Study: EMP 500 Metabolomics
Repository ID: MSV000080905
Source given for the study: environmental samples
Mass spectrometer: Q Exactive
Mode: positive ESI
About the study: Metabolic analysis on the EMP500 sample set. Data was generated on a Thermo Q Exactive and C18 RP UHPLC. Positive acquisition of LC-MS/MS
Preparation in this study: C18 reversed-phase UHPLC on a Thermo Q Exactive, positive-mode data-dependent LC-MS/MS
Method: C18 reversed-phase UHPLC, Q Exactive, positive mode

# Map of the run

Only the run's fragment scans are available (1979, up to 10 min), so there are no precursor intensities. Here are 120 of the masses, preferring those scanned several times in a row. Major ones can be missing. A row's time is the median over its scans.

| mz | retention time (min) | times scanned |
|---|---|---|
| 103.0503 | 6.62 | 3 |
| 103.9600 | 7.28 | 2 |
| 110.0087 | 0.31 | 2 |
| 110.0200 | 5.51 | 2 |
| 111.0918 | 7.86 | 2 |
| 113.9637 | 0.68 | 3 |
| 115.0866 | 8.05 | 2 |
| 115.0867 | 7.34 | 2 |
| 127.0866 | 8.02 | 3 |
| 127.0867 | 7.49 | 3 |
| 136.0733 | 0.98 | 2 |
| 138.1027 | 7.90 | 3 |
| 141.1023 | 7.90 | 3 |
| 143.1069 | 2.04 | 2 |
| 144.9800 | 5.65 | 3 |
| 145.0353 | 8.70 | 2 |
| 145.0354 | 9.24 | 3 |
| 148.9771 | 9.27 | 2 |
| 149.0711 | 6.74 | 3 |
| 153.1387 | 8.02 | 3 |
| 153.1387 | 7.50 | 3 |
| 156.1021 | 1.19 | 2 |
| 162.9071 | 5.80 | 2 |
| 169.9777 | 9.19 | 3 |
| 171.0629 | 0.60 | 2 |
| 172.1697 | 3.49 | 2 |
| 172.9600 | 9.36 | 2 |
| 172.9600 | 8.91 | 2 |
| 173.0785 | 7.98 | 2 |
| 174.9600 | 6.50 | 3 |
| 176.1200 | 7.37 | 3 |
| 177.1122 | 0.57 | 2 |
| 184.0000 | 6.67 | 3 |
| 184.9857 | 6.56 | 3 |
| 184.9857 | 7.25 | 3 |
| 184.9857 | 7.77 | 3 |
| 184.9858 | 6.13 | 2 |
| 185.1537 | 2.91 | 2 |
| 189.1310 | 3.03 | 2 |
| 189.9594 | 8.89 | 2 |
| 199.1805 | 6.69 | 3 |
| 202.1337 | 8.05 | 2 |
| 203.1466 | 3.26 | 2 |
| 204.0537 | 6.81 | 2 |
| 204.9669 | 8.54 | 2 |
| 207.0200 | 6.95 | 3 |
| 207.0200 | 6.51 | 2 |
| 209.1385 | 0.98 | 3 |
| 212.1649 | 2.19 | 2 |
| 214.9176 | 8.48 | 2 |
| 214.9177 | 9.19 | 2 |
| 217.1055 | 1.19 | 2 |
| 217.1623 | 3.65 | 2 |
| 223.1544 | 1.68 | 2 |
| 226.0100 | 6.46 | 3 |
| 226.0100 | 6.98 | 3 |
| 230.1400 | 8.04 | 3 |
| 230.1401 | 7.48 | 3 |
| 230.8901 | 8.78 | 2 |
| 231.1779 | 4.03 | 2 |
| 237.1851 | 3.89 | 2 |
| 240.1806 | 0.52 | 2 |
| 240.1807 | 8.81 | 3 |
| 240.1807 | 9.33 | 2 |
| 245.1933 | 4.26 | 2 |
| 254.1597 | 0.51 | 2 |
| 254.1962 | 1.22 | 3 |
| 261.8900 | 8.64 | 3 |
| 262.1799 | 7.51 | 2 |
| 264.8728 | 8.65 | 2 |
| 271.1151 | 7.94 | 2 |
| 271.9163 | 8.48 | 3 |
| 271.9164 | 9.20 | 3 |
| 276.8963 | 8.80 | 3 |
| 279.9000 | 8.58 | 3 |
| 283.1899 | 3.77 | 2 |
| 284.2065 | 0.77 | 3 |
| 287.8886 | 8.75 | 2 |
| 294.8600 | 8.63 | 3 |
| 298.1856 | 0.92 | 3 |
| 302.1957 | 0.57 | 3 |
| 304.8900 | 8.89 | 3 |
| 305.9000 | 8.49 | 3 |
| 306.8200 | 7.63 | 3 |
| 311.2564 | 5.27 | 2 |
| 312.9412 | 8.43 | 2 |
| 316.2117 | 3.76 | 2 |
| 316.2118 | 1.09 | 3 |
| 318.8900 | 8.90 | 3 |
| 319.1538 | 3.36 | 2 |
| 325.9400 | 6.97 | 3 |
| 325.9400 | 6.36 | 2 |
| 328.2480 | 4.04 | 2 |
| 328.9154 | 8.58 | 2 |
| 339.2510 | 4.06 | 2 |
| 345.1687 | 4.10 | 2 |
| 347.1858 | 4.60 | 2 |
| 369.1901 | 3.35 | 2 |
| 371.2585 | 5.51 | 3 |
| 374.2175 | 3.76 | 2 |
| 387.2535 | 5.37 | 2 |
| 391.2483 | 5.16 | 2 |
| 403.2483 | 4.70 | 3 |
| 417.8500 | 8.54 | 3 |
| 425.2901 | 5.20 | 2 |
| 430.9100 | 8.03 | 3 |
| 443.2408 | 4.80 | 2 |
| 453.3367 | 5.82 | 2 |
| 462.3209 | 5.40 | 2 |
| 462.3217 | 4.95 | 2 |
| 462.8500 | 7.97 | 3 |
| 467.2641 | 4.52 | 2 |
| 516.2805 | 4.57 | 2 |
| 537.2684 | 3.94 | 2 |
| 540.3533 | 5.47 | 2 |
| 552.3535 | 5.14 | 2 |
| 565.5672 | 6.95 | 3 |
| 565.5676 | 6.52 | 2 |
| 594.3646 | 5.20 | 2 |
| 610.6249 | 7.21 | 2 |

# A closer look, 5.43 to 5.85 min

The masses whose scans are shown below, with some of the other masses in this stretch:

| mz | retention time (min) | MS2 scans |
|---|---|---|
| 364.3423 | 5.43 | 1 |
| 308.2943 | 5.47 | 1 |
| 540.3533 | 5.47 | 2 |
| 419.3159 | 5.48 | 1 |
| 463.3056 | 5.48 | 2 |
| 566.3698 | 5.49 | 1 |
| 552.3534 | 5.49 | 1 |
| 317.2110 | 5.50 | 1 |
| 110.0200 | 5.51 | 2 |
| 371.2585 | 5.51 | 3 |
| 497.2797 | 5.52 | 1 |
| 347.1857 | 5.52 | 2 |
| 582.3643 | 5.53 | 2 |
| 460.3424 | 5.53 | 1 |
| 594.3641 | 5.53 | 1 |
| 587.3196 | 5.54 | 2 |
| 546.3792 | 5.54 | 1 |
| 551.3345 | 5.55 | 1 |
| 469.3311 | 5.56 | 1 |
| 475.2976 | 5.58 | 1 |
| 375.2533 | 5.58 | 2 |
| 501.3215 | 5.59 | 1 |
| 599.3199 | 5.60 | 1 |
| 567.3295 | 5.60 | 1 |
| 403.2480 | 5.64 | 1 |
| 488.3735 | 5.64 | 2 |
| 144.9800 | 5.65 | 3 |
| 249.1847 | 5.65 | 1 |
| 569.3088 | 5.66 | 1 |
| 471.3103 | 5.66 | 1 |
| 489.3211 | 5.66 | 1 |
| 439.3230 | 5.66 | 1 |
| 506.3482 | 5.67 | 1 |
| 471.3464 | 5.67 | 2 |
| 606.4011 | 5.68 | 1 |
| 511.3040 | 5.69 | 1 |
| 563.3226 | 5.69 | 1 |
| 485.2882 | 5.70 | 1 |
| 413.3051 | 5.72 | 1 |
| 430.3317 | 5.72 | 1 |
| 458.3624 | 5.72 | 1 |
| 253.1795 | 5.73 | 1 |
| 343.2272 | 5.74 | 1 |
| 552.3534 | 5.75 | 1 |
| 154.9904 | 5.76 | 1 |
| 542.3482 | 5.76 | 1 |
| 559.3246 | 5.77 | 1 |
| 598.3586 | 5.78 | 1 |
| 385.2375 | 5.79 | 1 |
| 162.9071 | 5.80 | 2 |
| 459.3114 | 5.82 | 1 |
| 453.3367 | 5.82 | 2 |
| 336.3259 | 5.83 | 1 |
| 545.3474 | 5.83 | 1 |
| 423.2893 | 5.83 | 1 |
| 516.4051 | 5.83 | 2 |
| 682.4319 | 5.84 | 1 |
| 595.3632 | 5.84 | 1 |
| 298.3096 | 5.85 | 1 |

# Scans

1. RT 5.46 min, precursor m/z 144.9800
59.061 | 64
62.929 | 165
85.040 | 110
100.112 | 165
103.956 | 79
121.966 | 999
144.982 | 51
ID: Likely inorganic or metal-containing ion. This scan alone may not settle the call.

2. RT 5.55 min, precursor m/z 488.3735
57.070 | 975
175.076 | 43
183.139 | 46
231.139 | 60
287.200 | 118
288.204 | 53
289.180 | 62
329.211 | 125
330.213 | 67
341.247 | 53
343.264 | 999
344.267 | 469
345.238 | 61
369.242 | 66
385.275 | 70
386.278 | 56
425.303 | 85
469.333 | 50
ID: C30H50NO4+; most likely C30H46O4 as [M+NH4]+. No structure assigned.
Peak formulas, by exact mass:
- 425.303 C28H41O3+
- 385.275 C25H37O3+ (loss of C5H13NO)
- 343.264 C23H35O2+ (loss of C7H15NO2)
- 341.247 C23H33O2+ (loss of C7H17NO2)
- 329.211 C21H29O3+ (loss of C9H21NO)
- 289.180 C18H25O3+ (loss of C12H25NO)
- 287.200 C19H27O2+
- 231.139 C15H19O2+
- 183.139 C11H19O2+
- 175.076 C11H11O2+
- 57.070 C4H9+

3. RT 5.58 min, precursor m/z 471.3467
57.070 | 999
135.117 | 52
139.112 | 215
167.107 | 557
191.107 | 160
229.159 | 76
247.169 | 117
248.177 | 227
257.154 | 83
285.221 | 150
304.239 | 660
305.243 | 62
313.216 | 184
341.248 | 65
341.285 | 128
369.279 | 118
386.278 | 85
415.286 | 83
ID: C30H47O4+; most likely C30H46O4 as [M+H]+. No structure assigned.
Peak formulas, by exact mass:
- 415.286 C26H39O4+ (loss of C4H8)
- 369.279 C25H37O2+ (loss of C5H10O2)
- 341.285 C24H37O+ (loss of C6H10O3)
- 341.248 C23H33O2+ (loss of C7H14O2)
- 313.216 C21H29O2+ (loss of C9H18O2)
- 304.239 C20H32O2+•
- 285.221 C20H29O+ (loss of C10H18O3)
- 257.154 C17H21O2+
- 248.177 C16H24O2+•
- 247.169 C16H23O2+
- 229.159 C16H21O+
- 191.107 C12H15O2+
- 167.107 C10H15O2+
- 139.112 C9H15O+
- 135.117 C10H15+
- 57.070 C4H9+

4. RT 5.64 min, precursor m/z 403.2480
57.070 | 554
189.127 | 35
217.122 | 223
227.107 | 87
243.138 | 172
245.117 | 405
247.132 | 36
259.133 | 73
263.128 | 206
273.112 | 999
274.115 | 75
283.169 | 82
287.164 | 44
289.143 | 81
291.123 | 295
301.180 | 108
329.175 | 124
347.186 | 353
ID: C24H35O5+; most likely C24H34O5 as [M+H]+. No structure assigned.
Peak formulas, by exact mass:
- 347.186 C20H27O5+ (loss of C4H8)
- 329.175 C20H25O4+ (loss of C4H10O)
- 301.180 C19H25O3+ (loss of C5H10O2)
- 291.123 C16H19O5+ (loss of C8H16)
- 289.143 C17H21O4+ (loss of C7H14O)
- 287.164 C18H23O3+ (loss of C6H12O2)
- 283.169 C19H23O2+ (loss of C5H12O3)
- 273.112 C16H17O4+ (loss of C8H18O)
- 263.128 C15H19O4+ (loss of C9H16O)
- 259.133 C16H19O3+ (loss of C8H16O2)
- 245.117 C15H17O3+ (loss of C9H18O2)
- 243.138 C16H19O2+ (loss of C8H16O3)
- 227.107 C15H15O2+ (loss of C9H20O3)
- 217.122 C14H17O2+ (loss of C10H18O3)
- 57.070 C4H9+

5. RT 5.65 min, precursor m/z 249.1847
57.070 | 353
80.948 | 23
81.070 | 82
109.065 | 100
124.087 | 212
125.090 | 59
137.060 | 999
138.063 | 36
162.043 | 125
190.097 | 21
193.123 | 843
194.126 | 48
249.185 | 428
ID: Tentatively 3',5'-Bis(tert-butyl)-4'-hydroxyacetophenone, CC(=O)c1cc(C(C)(C)C)c(O)c(C(C)(C)C)c1 (C16H24O2, [M+H]+).
Candidates for C16H24O2 [M+H]+, with the chance of each:
- 3',5'-Bis(tert-butyl)-4'-hydroxyacetophenone, CC(=O)c1cc(C(C)(C)C)c(O)c(C(C)(C)C)c1, p=69%
- methyl 3,5-ditert-butylbenzoate, COC(=O)c1cc(C(C)(C)C)cc(C(C)(C)C)c1, p=6%
- 3,5-ditert-butyl-2-methoxybenzaldehyde, COc1c(C=O)cc(C(C)(C)C)cc1C(C)(C)C, p=4%
- something else, p=21%
Peak formulas, by exact mass:
- 249.185 C16H25O2+ (precursor)
- 193.123 C12H17O2+ (loss of C4H8)
- 137.060 C8H9O2+ (loss of C8H16)
- 109.065 C7H9O+ (loss of C9H16O)
- 81.070 C6H9+ (loss of C10H16O2)
- 57.070 C4H9+ (loss of C12H16O2)

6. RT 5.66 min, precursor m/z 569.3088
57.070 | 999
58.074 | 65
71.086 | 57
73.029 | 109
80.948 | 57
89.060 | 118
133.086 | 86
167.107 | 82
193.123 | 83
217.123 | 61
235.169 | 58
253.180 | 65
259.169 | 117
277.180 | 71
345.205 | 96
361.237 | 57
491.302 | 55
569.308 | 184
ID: Best ion formula, uncertain: C31H46NaO8+. This ion alone may not settle the call.
Peak formulas, by exact mass:
- 569.308 C31H46NaO8+ (precursor)
- 491.302 C28H43O7+ (loss of C3H3NaO)
- 277.180 C17H25O3+
- 259.169 C17H23O2+
- 253.180 C15H25O3+
- 235.169 C15H23O2+
- 217.123 C14H17O2+
- 193.123 C12H17O2+
- 167.107 C10H15O2+
- 73.029 C3H5O2+
- 71.086 C5H11+
- 57.070 C4H9+

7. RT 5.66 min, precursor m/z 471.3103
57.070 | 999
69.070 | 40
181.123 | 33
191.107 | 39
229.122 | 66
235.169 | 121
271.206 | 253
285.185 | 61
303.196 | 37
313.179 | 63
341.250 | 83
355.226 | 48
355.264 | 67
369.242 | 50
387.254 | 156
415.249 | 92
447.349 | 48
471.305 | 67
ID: Composition C29H43O5+; not identified further.
Peak formulas, by exact mass:
- 415.249 C25H35O5+ (loss of C4H8)
- 387.254 C24H35O4+ (loss of C5H8O)
- 369.242 C24H33O3+ (loss of C5H10O2)
- 355.264 C24H35O2+ (loss of C5H8O3)
- 355.226 C23H31O3+ (loss of C6H12O2)
- 341.250 C23H33O2+ (loss of C6H10O3)
- 313.179 C20H25O3+ (loss of C9H18O2)
- 285.185 C19H25O2+ (loss of C10H18O3)
- 271.206 C19H27O+
- 235.169 C15H23O2+
- 229.122 C15H17O2+
- 57.070 C4H9+

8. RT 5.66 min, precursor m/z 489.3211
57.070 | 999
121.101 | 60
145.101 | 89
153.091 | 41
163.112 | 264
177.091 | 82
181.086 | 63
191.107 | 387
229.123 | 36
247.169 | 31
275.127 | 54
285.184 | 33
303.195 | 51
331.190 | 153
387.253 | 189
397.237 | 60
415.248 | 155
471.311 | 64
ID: Composition C29H45O6+; not identified further.
Peak formulas, by exact mass:
- 471.311 C29H43O5+ (loss of H2O)
- 415.248 C25H35O5+ (loss of C4H10O)
- 387.253 C24H35O4+ (loss of C5H10O2)
- 331.190 C20H27O4+ (loss of C9H18O2)
- 303.195 C19H27O3+ (loss of C10H18O3)
- 275.127 C16H19O4+
- 191.107 C12H15O2+
- 181.086 C10H13O3+
- 177.091 C11H13O2+
- 163.112 C11H15O+
- 153.091 C9H13O2+
- 145.101 C11H13+
- 121.101 C9H13+
- 57.070 C4H9+

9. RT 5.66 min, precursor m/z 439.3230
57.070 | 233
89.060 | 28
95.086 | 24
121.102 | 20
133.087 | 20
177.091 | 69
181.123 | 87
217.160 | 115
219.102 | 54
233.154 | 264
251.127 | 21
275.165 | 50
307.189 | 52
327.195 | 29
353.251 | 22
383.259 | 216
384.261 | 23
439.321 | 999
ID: C29H43O3+; most likely C29H42O3 as [M+H]+. No structure assigned.
Candidates for C29H42O3 [M+H]+, with the chance of each:
- bis(3,5-ditert-butyl-4-hydroxyphenyl)methanone, CC(C)(C)c1cc(C(=O)c2cc(C(C)(C)C)c(O)c(C(C)(C)C)c2)cc(C(C)(C)C)c1O, p=34%
- (2,4-ditert-butylphenyl) 3,5-ditert-butyl-4-hydroxybenzoate, CC(C)(C)c1ccc(OC(=O)c2cc(C(C)(C)C)c(O)c(C(C)(C)C)c2)c(C(C)(C)C)c1, p=10%
- bis(2,5-ditert-butyl-4-hydroxyphenyl)methanone, CC(C)(C)c1cc(C(=O)c2cc(C(C)(C)C)c(O)cc2C(C)(C)C)c(C(C)(C)C)cc1O, p=7%
- bis(2,6-ditert-butyl-4-hydroxyphenyl)methanone, CC(C)(C)c1cc(O)cc(C(C)(C)C)c1C(=O)c1c(C(C)(C)C)cc(O)cc1C(C)(C)C, p=6%
- something else, p=43%
Peak formulas, by exact mass:
- 439.321 C29H43O3+ (precursor)
- 383.259 C25H35O3+ (loss of C4H8)
- 327.195 C21H27O3+ (loss of C8H16)
- 275.165 C17H23O3+ (loss of C12H20)
- 233.154 C15H21O2+
- 219.102 C13H15O3+
- 217.160 C15H21O+
- 181.123 C11H17O2+
- 177.091 C11H13O2+
- 121.102 C9H13+
- 95.086 C7H11+
- 57.070 C4H9+

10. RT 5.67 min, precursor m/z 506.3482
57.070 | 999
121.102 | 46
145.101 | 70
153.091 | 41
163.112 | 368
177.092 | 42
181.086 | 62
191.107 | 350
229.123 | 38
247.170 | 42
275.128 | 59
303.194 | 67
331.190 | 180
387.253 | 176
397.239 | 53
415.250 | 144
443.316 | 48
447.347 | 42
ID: C29H48NO6+; most likely C29H44O6 as [M+NH4]+. No structure assigned.
Peak formulas, by exact mass:
- 447.347 C28H47O4+ (loss of CHNO2)
- 443.316 C28H43O4+ (loss of CH5NO2)
- 387.253 C24H35O4+ (loss of C5H13NO2)
- 331.190 C20H27O4+ (loss of C9H21NO2)
- 303.194 C19H27O3+
- 275.128 C16H19O4+
- 247.170 C16H23O2+
- 191.107 C12H15O2+
- 181.086 C10H13O3+
- 177.092 C11H13O2+
- 163.112 C11H15O+
- 153.091 C9H13O2+
- 145.101 C11H13+
- 121.102 C9H13+
- 57.070 C4H9+

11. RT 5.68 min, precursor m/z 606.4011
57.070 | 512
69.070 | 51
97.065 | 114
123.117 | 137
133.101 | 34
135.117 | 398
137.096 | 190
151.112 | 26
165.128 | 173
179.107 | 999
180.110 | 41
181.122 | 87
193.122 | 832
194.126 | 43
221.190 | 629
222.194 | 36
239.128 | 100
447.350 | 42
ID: Best ion formula, uncertain: C34H56NO8+.
Peak formulas, by exact mass:
- 239.128 C13H19O4+
- 221.190 C15H25O+
- 193.122 C12H17O2+
- 181.122 C11H17O2+
- 179.107 C11H15O2+
- 165.128 C11H17O+
- 137.096 C9H13O+
- 135.117 C10H15+
- 123.117 C9H15+
- 97.065 C6H9O+
- 69.070 C5H9+
- 57.070 C4H9+

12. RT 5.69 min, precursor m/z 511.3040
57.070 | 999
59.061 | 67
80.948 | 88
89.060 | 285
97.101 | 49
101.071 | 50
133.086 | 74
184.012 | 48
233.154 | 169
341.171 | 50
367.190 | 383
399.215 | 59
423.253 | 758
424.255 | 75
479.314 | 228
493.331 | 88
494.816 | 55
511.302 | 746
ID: Appears at about the same time as scan 10, and the two masses fit one molecule, C29H44O6, as [M+NH4]+ there and [M+Na]+ here. So this ion is probably C29H44NaO6+.
Peak formulas, by exact mass:
- 511.302 C29H44NaO6+ (precursor)
- 367.190 C21H28NaO4+ (loss of C8H16O2)
- 341.171 C19H26NaO4+ (loss of C10H18O2)
- 233.154 C15H21O2+
- 97.101 C7H13+
- 57.070 C4H9+

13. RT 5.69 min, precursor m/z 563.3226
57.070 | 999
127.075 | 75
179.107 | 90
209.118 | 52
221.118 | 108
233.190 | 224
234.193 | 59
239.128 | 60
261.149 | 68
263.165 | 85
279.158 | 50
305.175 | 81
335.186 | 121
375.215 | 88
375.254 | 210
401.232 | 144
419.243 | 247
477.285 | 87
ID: Best ion formula, uncertain: C31H47O9+.
Peak formulas, by exact mass:
- 477.285 C27H41O7+ (loss of C4H6O2)
- 419.243 C24H35O6+ (loss of C7H12O3)
- 401.232 C24H33O5+ (loss of C7H14O4)
- 375.254 C23H35O4+ (loss of C8H12O5)
- 375.215 C22H31O5+ (loss of C9H16O4)
- 335.186 C19H27O5+
- 305.175 C18H25O4+
- 279.158 C16H23O4+
- 263.165 C16H23O3+
- 261.149 C16H21O3+
- 239.128 C13H19O4+
- 233.190 C16H25O+
- 221.118 C13H17O3+
- 209.118 C12H17O3+
- 179.107 C11H15O2+
- 127.075 C7H11O2+
- 57.070 C4H9+

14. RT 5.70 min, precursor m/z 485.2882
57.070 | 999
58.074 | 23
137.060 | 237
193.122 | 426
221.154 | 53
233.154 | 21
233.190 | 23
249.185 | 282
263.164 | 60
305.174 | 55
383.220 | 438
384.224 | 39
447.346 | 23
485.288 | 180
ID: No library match. Tentative formulas, best first: C29H41O6+, score 0.26. Fragments with one fitting formula: 57.070 C4H9+.

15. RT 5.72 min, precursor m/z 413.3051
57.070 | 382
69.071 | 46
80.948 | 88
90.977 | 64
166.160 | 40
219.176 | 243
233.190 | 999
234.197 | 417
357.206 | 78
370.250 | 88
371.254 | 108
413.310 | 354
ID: Best ion formula, uncertain: C27H41O3+. This scan alone may not settle the call.
Candidates for C27H40O3 [M+H]+, with the chance of each:
- CC(C)CCCC(C)C1CCC2C3C4OCC5(CCC(=O)C=C5C4=O)C3CCC12C, p=10%
- CC(C)CCCC(C)C1CCC2C3CC(=O)C4C(=O)C=CC(=O)C4(C)C3CCC12C, p=5%
- something else, p=85%
Peak formulas, by exact mass:
- 413.310 C27H41O3+ (precursor)
- 234.197 C16H26O+•
- 233.190 C16H25O+ (loss of C11H16O2)
- 219.176 C15H23O+ (loss of C12H18O2)
- 69.071 C5H9+
- 57.070 C4H9+

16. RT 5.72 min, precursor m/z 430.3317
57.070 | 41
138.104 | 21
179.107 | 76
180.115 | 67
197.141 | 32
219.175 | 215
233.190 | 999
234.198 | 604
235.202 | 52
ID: Best ion formula, uncertain: C27H44NO3+.
Peak formulas, by exact mass:
- 234.198 C16H26O+•
- 233.190 C16H25O+ (loss of C11H19NO2)
- 219.175 C15H23O+
- 179.107 C11H15O2+
- 57.070 C4H9+

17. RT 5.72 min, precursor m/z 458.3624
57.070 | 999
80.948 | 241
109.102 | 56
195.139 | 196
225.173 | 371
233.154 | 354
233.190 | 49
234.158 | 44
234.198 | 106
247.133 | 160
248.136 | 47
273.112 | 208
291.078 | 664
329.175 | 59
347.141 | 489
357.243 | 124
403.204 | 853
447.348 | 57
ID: Best ion formula, uncertain: C29H48NO3+. Some main peaks are unassigned, so the spectrum may be mixed.

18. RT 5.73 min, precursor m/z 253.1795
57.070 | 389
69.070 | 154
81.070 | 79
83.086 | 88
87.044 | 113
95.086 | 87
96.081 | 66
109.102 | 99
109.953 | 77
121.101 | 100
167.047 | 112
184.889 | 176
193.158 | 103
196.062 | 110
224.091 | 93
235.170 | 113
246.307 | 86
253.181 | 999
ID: Composition C15H25O3+; not identified further.
Peak formulas, by exact mass:
- 253.181 C15H25O3+ (precursor)
- 235.170 C15H23O2+ (loss of H2O)
- 193.158 C13H21O+ (loss of C2H4O2)
- 121.101 C9H13+ (loss of C6H12O3)
- 109.102 C8H13+ (loss of C7H12O3)
- 95.086 C7H11+ (loss of C8H14O3)
- 87.044 C4H7O2+ (loss of C11H18O)
- 83.086 C6H11+ (loss of C9H14O3)
- 81.070 C6H9+ (loss of C9H16O3)
- 69.070 C5H9+ (loss of C10H16O3)
- 57.070 C4H9+ (loss of C11H16O3)

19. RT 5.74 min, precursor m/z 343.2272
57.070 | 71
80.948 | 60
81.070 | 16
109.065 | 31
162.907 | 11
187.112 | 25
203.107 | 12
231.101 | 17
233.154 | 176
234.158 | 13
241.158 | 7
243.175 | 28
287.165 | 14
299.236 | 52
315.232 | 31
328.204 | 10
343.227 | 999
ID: Composition C22H31O3+; not identified further.
Peak formulas, by exact mass:
- 343.227 C22H31O3+ (precursor)
- 315.232 C21H31O2+ (loss of CO)
- 299.236 C21H31O+ (loss of CO2)
- 287.165 C18H23O3+ (loss of C4H8)
- 243.175 C17H23O+ (loss of C5H8O2)
- 233.154 C15H21O2+ (loss of C7H10O)
- 231.101 C14H15O3+ (loss of C8H16)
- 203.107 C13H15O2+ (loss of C9H16O)
- 187.112 C13H15O+ (loss of C9H16O2)
- 109.065 C7H9O+
- 81.070 C6H9+
- 57.070 C4H9+

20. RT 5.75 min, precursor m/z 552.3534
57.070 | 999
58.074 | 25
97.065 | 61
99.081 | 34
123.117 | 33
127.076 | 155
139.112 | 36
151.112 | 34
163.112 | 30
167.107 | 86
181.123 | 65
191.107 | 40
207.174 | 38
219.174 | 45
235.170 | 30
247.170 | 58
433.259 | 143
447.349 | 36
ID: Best ion formula, uncertain: C30H50NO8+.
Peak formulas, by exact mass:
- 433.259 C25H37O6+ (loss of C5H13NO2)
- 247.170 C16H23O2+
- 219.174 C15H23O+
- 181.123 C11H17O2+
- 167.107 C10H15O2+
- 127.076 C7H11O2+
- 97.065 C6H9O+
- 57.070 C4H9+

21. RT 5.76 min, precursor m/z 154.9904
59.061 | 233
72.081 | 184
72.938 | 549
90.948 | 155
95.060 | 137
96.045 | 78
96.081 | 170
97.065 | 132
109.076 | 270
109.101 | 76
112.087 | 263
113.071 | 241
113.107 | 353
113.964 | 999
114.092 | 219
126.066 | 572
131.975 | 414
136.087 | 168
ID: Probably not a sample metabolite as such: iron adduct ion, FeC4H7N2O+.

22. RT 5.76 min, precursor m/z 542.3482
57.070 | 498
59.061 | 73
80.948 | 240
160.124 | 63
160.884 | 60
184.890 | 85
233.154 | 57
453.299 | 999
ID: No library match. Tentative formulas, best first: C32H48NO6+, score 0.30. Fragments with one fitting formula: 59.061 C2H7N2+, 57.070 C4H9+.

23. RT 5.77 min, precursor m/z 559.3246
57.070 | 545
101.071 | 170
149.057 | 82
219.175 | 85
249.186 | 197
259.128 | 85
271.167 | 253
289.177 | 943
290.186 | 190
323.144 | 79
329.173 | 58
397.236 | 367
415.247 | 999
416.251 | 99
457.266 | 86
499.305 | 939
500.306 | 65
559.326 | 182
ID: C30H48NaO8+; most likely C30H48O8 as [M+Na]+. No structure assigned.
Peak formulas, by exact mass:
- 559.326 C30H48NaO8+ (precursor)
- 499.305 C28H44NaO6+ (loss of C2H4O2)
- 397.236 C23H34NaO4+ (loss of C7H14O4)
- 289.177 C16H26NaO3+
- 271.167 C16H24NaO2+
- 249.186 C16H25O2+
- 219.175 C15H23O+
- 149.057 C7H10NaO2+
- 57.070 C4H9+

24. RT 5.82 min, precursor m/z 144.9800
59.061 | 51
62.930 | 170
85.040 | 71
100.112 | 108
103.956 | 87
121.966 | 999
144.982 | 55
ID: Likely inorganic or metal-containing ion. This scan alone may not settle the call.

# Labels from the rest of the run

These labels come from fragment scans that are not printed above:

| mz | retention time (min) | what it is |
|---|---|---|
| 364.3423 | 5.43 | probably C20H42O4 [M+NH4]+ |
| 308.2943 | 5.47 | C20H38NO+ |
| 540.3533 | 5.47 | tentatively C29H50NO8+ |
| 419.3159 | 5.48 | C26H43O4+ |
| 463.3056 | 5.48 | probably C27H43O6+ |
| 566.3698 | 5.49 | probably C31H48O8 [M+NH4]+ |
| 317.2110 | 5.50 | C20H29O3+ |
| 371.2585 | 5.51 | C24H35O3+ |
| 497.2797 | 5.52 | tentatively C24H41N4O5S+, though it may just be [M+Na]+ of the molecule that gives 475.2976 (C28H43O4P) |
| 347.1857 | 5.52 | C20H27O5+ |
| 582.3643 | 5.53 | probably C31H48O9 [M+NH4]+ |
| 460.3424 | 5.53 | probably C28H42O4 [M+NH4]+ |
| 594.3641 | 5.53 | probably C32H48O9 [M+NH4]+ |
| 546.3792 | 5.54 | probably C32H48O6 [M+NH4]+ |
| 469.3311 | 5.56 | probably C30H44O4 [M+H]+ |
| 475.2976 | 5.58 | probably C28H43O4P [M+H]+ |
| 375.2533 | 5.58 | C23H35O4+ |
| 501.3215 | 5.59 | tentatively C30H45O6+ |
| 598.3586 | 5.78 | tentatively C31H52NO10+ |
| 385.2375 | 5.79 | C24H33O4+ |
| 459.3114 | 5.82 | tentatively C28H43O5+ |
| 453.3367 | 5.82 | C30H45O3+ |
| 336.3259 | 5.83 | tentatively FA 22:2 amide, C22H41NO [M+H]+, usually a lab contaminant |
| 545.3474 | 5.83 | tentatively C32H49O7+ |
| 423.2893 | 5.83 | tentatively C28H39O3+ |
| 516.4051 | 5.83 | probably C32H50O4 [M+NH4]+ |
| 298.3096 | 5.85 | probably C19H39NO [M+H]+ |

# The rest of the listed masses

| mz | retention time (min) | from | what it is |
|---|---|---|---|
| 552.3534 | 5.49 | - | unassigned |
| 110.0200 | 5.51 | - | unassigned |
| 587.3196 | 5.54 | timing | probably [M+Na]+ of the molecule that gives 582.3643 (C31H48O9) |
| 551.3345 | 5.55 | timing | probably [M+Na]+ of the molecule that gives 546.3792 (C32H48O6) |
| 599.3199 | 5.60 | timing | probably [M+Na]+ of the molecule that gives 594.3641 (C32H48O9) |
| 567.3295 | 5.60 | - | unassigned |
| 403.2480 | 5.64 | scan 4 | probably C24H34O5 [M+H]+ |
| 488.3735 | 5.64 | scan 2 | probably C30H46O4 [M+NH4]+ |
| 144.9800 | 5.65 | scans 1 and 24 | probably an inorganic or metal-containing ion |
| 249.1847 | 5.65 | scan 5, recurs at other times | tentatively 3',5'-Bis(tert-butyl)-4'-hydroxyacetophenone, C16H24O2 [M+H]+, usually a lab contaminant (perhaps background, or a peak's tail) |
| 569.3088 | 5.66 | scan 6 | tentatively C31H46NaO8+ |
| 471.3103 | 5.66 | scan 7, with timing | probably [M+H-H2O]+ of the molecule that gives 506.3482 (C29H44O6) |
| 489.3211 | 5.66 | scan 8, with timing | probably [M+H]+ of the molecule that gives 506.3482 (C29H44O6) |
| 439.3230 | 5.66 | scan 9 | probably C29H42O3 [M+H]+ |
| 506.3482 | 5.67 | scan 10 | probably C29H44O6 [M+NH4]+ |
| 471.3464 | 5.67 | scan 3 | probably C30H46O4 [M+H]+ |
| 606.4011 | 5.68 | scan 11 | tentatively C34H56NO8+ |
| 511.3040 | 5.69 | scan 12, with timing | probably [M+Na]+ of the molecule that gives 506.3482 (C29H44O6) |
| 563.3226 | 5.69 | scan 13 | tentatively C31H47O9+ |
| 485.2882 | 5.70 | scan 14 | unassigned |
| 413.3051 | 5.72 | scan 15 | tentatively C27H41O3+ |
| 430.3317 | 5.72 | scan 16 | tentatively C27H44NO3+ |
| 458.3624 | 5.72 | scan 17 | tentatively C29H48NO3+ (the spectrum may be mixed) |
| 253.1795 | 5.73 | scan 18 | C15H25O3+ |
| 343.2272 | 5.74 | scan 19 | C22H31O3+ |
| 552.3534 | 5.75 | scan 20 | tentatively C30H50NO8+ |
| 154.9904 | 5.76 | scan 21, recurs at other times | probably an iron adduct ion (perhaps background, or a peak's tail) |
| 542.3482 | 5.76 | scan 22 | unassigned |
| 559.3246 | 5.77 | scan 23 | probably C30H48O8 [M+Na]+ |
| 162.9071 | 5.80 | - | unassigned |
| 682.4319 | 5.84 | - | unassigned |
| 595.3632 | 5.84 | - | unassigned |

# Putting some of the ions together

- At 5.53 min, 2 masses probably come from one molecule, C31H48O9: 582.3643 [M+NH4]+ and 587.3196 [M+Na]+.
- At 5.53 min, 2 masses probably come from one molecule, C32H48O9: 594.3641 [M+NH4]+ and 599.3199 [M+Na]+.
- At 5.54 min, 2 masses probably come from one molecule, C32H48O6: 546.3792 [M+NH4]+ and 551.3345 [M+Na]+.
- At 5.67 min, 4 masses probably come from one molecule, C29H44O6: 506.3482 [M+NH4]+, 489.3211 [M+H]+, 511.3040 [M+Na]+ and 471.3103 [M+H-H2O]+.